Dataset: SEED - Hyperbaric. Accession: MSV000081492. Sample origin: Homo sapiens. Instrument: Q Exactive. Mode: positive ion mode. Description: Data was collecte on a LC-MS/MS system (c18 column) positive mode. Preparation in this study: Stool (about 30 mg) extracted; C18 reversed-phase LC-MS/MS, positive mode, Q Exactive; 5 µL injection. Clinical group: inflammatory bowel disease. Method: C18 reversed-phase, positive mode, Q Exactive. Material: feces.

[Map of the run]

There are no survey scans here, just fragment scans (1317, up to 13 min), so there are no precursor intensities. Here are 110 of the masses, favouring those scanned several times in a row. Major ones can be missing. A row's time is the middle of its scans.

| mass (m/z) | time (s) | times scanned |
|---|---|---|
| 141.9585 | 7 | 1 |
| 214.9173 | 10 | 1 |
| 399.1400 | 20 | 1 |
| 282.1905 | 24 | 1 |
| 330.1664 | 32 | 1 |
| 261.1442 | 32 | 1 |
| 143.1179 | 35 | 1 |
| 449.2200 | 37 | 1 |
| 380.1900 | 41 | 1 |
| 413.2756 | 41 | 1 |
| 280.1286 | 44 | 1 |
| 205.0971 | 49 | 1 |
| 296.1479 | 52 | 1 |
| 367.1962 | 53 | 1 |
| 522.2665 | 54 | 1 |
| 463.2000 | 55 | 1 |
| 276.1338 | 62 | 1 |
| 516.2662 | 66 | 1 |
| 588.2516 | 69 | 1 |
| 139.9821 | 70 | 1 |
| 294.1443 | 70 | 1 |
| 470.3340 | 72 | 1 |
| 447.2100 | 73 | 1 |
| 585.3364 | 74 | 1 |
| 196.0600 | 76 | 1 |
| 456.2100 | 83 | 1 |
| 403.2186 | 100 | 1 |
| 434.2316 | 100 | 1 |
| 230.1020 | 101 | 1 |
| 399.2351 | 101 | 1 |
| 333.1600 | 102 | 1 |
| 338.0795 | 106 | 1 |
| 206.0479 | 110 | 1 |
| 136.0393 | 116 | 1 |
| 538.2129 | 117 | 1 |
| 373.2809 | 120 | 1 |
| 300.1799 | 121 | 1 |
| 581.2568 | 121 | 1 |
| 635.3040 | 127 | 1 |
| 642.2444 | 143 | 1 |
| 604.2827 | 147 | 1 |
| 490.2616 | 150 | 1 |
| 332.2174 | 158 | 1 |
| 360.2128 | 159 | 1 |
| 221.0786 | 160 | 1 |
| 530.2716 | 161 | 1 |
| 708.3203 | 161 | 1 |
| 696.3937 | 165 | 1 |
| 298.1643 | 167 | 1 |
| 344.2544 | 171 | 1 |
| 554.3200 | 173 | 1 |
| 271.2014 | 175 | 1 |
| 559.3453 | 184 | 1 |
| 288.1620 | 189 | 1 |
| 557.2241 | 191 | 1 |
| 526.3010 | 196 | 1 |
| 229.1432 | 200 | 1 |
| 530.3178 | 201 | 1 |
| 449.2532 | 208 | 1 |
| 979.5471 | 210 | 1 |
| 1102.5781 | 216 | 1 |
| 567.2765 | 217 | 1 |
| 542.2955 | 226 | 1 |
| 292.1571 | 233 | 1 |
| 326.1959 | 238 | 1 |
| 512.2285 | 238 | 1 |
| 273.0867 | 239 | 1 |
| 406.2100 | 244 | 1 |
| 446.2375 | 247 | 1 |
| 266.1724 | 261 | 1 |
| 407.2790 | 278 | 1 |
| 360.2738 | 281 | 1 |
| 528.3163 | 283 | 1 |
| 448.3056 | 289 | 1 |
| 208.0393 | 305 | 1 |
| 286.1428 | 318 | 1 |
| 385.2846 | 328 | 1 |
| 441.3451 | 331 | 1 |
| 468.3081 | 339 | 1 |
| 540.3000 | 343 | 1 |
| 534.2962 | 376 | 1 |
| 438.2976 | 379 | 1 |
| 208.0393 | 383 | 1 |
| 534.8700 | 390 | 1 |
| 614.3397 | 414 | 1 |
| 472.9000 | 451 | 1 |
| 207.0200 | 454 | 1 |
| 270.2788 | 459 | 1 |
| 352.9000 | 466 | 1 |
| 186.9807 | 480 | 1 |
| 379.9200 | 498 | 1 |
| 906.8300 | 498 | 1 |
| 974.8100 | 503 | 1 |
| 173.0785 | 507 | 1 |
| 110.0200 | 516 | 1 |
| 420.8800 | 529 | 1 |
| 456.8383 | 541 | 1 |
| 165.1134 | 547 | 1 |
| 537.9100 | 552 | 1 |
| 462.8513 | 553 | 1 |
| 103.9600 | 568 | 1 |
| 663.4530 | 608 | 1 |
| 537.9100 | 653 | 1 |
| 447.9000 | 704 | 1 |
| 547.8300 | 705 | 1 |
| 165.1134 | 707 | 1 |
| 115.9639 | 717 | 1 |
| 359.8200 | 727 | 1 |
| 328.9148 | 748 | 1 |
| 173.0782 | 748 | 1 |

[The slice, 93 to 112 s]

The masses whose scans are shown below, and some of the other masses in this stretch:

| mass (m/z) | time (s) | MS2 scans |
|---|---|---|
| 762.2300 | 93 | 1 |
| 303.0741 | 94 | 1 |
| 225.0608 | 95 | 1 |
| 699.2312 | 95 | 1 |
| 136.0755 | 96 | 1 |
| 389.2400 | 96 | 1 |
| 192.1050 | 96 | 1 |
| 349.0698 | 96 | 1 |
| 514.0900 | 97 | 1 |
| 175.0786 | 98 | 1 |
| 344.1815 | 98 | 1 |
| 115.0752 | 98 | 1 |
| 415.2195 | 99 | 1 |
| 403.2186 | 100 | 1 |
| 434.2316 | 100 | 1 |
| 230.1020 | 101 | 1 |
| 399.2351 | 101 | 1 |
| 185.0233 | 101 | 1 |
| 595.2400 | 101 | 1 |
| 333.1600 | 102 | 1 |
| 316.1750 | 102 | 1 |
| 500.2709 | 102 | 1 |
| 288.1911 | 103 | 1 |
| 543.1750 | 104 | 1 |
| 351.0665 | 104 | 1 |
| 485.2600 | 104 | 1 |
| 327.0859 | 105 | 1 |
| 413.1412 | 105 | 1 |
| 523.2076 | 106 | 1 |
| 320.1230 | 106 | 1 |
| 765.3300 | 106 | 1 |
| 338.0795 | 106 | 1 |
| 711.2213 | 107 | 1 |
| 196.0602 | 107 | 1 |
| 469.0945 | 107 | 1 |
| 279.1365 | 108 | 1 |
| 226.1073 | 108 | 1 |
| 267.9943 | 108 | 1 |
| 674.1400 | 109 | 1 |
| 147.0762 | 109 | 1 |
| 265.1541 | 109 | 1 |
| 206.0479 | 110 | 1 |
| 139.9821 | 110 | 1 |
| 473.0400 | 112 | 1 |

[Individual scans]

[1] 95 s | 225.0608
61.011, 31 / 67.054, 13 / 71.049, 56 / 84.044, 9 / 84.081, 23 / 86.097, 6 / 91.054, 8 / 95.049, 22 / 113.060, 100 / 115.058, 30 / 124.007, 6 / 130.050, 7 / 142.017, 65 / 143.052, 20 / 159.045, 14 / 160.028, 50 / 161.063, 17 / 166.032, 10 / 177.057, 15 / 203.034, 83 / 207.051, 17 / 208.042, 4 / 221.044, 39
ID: Losses from the precursor: H2O to 207.051, CH4S to 177.057. Small ions: 130.050 C5H8NO3+, 84.044 C4H6NO+.

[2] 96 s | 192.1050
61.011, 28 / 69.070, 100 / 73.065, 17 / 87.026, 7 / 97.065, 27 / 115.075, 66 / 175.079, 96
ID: Assigned ions: 175.079 C8H15O2S+, 69.070 C5H9+. The ion is C8H18NO2S+.

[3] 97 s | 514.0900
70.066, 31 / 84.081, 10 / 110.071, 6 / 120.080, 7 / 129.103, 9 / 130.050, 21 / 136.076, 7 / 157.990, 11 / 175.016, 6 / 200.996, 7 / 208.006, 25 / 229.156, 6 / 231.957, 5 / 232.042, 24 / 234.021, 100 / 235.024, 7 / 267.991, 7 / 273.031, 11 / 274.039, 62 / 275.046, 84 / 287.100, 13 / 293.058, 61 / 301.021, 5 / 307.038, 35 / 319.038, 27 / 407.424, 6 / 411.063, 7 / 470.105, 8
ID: Small ions: 136.076 C8H10NO+, 130.050 C5H8NO3+, 129.103 C6H13N2O+, 84.081 C5H10N+, 70.066 C4H8N+. Possible markers: 70.066 (proline immonium).

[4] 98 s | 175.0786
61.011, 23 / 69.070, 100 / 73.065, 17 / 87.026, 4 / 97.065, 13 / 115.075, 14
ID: Assigned product ions: 73.065 C4H9O+, 69.070 C5H9+, 61.011 C2H5S+. The ion is C8H15O2S+.

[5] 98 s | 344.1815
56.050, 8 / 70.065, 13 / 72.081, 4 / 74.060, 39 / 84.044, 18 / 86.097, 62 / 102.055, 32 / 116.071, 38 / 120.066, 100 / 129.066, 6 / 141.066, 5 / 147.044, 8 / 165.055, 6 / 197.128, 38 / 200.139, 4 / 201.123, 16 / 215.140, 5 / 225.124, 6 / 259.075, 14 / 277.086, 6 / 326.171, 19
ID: Fragments: 197.128 C10H17N2O2+, 120.066 C4H10NO3+, 116.071 C5H10NO2+, 102.055 C4H8NO2+, 86.097 C5H12N+, 74.060 C3H8NO+. The ion is C15H26N3O6+.

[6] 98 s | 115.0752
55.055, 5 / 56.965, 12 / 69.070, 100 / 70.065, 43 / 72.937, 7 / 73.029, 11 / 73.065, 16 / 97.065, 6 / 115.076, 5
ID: Losses from the precursor: C2H2O to 73.065, C3H6 to 73.029, CH2O2 to 69.070. Small ions: 97.065 C6H9O+, 73.065 C4H9O+, 73.029 C3H5O2+, 70.065 C4H8N+, 69.070 C5H9+. Possible markers: 70.065 (proline immonium).

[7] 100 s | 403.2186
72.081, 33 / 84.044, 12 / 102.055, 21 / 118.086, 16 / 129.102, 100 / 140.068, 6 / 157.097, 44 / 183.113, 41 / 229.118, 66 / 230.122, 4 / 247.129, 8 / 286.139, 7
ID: Assigned ions: 229.118 C10H17N2O4+, 157.097 C7H13N2O2+, 129.102 C6H13N2O+. C17H31N4O7+; most likely C17H30N4O7 as [M+H]+. No structure assigned.
Chance of each structure for C17H30N4O7 [M+H]+: 0.17 CC(C)C(NC(=O)C(CCC(=O)O)NC(=O)C(NC(=O)CN)C(C)C)C(=O)O (in silico) | 0.83 none of these

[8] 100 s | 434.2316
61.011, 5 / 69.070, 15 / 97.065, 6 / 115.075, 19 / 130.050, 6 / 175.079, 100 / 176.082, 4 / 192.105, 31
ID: Tentative formulas, best first: C19H36N3O6S+ 0.64. The first would be C19H35N3O6S as [M+H]+. If C19H36N3O6S+: peaks explained: 192.105 C8H18NO2S+, 175.079 C8H15O2S+.

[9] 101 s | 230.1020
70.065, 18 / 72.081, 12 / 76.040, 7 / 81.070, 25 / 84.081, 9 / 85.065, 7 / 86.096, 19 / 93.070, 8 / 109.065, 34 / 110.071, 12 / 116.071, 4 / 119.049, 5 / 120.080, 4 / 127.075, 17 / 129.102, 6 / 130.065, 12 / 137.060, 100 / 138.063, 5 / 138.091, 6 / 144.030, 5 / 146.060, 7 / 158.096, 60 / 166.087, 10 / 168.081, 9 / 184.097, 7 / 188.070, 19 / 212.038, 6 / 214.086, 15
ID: Losses from the precursor: CH2O2 + H2O to 166.087. Assigned product ions: 137.060 C8H9O2+, 109.065 C7H9O+, 81.070 C6H9+. A weak lead: FA 8:2;O2 amide of glycine, C10H15NO5, [M+H]+.

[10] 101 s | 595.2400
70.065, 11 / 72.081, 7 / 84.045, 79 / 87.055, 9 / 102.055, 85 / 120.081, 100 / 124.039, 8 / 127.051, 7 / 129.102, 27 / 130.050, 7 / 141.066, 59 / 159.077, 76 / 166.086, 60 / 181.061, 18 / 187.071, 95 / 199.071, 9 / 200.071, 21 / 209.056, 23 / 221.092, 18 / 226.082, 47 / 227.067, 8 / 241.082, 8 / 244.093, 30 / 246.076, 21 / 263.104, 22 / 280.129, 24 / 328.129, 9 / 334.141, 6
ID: Fragments: 187.071 C7H11N2O4+, 166.086 C9H12NO2+, 159.077 C6H11N2O3+, 120.081 C8H10N+, 102.055 C4H8NO2+, 84.045 C4H6NO+. Formula C33H33F3N2O5 ([M+H]+), rings plus double bonds: 17. No structure assigned.

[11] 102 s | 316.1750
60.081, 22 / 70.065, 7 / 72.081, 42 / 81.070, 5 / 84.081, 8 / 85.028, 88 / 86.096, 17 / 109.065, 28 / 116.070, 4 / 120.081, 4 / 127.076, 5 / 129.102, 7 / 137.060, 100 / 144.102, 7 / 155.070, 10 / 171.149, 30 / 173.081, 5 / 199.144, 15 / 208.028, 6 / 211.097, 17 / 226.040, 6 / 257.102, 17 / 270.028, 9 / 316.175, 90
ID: [M+H]+ of CAR 8:2;O2, C15H25NO6 (rule-based lipid annotation).

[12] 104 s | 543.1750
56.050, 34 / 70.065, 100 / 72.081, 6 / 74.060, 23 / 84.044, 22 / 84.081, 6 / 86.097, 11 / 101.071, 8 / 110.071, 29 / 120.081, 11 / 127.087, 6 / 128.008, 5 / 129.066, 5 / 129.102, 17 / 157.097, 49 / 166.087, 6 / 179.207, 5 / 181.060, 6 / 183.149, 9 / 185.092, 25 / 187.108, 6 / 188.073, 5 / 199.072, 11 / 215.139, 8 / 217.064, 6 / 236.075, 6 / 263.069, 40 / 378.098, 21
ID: Small ions: 157.097 C7H13N2O2+, 110.071 C5H8N3+, 74.060 C3H8NO+, 70.065 C4H8N+, 56.050 C3H6N+. Possible markers: 110.071 (histidine immonium), 70.065 (proline immonium).

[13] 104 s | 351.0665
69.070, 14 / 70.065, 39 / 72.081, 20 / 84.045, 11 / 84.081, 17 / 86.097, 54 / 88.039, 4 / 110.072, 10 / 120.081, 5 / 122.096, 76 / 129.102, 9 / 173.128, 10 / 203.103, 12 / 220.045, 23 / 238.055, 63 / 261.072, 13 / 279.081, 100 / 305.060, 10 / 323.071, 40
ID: Assigned product ions: 279.081 C9H15N2O8+, 122.096 C8H12N+. Best formula C11H14N2O11 as [M+H]+; not identified further.

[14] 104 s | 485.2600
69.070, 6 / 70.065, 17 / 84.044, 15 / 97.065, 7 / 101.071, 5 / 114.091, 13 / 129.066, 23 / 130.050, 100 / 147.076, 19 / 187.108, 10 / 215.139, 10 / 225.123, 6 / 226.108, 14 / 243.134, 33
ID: Ion formula probably C22H37N4O8+. Class: Carboxylic acids and derivatives.

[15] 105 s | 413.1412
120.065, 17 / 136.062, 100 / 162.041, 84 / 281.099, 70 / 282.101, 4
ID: Marker ions: 136.062 protonated adenine. [M+H]+, C15H20N6O8, CC(O)C(NC(=O)Nc1ncnc2c1ncn2C1OC(CO)C(O)C1O)C(=O)O, N6-Threonylcarbamoyladenosine [level 2]

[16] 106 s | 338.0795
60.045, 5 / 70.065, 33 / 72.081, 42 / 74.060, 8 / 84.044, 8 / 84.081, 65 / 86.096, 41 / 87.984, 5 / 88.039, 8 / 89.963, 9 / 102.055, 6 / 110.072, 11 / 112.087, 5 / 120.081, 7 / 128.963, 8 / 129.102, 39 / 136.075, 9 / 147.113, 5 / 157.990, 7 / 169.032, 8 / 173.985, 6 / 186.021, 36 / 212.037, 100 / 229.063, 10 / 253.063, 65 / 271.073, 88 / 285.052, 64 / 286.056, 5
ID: Small ions: 129.102 C6H13N2O+, 86.096 C5H12N+, 84.081 C5H10N+, 72.081 C4H10N+, 70.065 C4H8N+. Possible markers: 86.096 (leucine or isoleucine immonium), 84.081 (lysine or pipecolate immonium), 70.065 (proline immonium).

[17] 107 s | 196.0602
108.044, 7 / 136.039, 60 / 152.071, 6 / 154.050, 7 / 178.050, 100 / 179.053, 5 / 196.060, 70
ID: Assigned ions: 178.050 C9H8NO3+, 154.050 C7H8NO3+, 152.071 C8H10NO2+, 136.039 C7H6NO2+, 108.044 C6H6NO+. C9H10NO4+; most likely C9H9NO4 as [M+H]+. No structure assigned.

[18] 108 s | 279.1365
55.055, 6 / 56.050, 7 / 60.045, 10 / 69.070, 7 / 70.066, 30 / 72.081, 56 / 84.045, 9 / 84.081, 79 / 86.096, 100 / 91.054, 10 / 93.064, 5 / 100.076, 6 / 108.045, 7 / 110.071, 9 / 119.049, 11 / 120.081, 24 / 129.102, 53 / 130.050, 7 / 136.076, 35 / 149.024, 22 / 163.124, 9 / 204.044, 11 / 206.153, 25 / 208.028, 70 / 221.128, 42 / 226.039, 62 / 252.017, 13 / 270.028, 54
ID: Small ions: 129.102 C6H13N2O+, 86.096 C5H12N+, 84.081 C5H10N+, 72.081 C4H10N+, 70.066 C4H8N+. Possible markers: 86.096 (leucine or isoleucine immonium), 84.081 (lysine or pipecolate immonium), 70.066 (proline immonium).

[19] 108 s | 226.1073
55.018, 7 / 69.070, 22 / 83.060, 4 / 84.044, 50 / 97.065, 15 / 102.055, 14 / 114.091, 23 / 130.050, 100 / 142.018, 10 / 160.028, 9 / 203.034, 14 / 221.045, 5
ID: Assigned product ions: 130.050 C5H8NO3+, 114.091 C6H12NO+, 102.055 C4H8NO2+, 97.065 C6H9O+, 84.044 C4H6NO+, 69.070 C5H9+. The ion is C11H16NO4+.

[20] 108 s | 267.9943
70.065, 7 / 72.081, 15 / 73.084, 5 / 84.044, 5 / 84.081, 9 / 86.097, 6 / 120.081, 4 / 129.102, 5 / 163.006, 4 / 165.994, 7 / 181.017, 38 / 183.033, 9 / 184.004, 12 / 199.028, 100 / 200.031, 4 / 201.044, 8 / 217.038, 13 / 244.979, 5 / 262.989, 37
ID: Likely metal adduct ion.

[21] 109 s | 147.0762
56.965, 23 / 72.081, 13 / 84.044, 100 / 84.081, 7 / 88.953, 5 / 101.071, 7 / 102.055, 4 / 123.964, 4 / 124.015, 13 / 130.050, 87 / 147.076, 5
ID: Losses from the precursor: NH3 to 130.050. Peaks explained: 130.050 C5H8NO3+, 101.071 C4H9N2O+, 84.044 C4H6NO+, 72.081 C4H10N+. [M+H]+ of C5H10N2O3, probably Glutamine, NC(=O)CCC(N)C(=O)O. Class: Carboxylic acids and derivatives.
Chance of each structure for C5H10N2O3 [M+H]+: 0.88 Glutamine, NC(=O)CCC(N)C(=O)O | 0.12 none of these

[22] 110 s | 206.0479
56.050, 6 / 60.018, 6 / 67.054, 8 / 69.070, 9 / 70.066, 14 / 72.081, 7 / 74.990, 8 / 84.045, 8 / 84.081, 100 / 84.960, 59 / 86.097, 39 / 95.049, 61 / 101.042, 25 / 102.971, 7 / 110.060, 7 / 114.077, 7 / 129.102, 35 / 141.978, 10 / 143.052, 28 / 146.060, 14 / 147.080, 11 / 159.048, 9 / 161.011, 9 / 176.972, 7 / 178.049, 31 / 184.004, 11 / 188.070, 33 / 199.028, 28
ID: Small ions: 95.049 C6H7O+, 86.097 C5H12N+, 84.081 C5H10N+, 70.066 C4H8N+, 69.070 C5H9+. Possible markers: 86.097 (leucine or isoleucine immonium), 84.081 (lysine or pipecolate immonium).

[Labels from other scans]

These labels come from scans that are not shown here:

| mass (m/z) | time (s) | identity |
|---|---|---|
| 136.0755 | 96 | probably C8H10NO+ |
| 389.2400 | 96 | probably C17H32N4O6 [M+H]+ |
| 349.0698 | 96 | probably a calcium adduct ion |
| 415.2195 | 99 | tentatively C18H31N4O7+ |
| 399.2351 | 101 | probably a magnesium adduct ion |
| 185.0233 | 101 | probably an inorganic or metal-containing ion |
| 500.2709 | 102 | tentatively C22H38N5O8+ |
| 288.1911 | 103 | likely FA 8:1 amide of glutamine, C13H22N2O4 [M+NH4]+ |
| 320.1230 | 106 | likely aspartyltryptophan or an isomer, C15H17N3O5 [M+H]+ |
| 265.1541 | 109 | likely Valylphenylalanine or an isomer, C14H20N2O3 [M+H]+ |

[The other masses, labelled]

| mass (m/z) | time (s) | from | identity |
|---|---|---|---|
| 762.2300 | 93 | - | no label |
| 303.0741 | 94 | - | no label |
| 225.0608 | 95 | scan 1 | no label |
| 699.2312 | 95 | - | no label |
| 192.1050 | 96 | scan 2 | C8H18NO2S+ |
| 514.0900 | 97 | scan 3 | no label |
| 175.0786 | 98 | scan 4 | C8H15O2S+ |
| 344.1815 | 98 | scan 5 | C15H26N3O6+ |
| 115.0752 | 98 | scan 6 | no label |
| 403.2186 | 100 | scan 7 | probably C17H30N4O7 [M+H]+ |
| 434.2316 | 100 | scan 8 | no label |
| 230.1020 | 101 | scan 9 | tentatively FA 8:2;O2 amide of glycine, C10H15NO5 [M+H]+ |
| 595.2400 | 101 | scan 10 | probably C33H33F3N2O5 [M+H]+ |
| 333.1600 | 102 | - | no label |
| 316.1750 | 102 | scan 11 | CAR 8:2;O2, C15H25NO6 [M+H]+ |
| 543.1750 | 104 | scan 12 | no label |
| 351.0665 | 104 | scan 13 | probably C11H14N2O11 [M+H]+ |
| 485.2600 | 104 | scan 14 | tentatively C22H37N4O8+ |
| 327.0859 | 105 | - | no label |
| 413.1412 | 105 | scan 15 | putatively N6-Threonylcarbamoyladenosine, C15H20N6O8 [M+H]+ |
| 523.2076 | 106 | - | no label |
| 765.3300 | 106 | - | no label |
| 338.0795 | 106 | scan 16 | no label |
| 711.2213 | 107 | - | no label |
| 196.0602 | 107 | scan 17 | probably C9H9NO4 [M+H]+ |
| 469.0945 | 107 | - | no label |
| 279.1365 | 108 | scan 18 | no label |
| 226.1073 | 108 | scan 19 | C11H16NO4+ |
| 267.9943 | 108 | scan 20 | probably a metal adduct ion |
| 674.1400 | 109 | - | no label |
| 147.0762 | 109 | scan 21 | likely Glutamine, C5H10N2O3 [M+H]+ |
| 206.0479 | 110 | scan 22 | no label |
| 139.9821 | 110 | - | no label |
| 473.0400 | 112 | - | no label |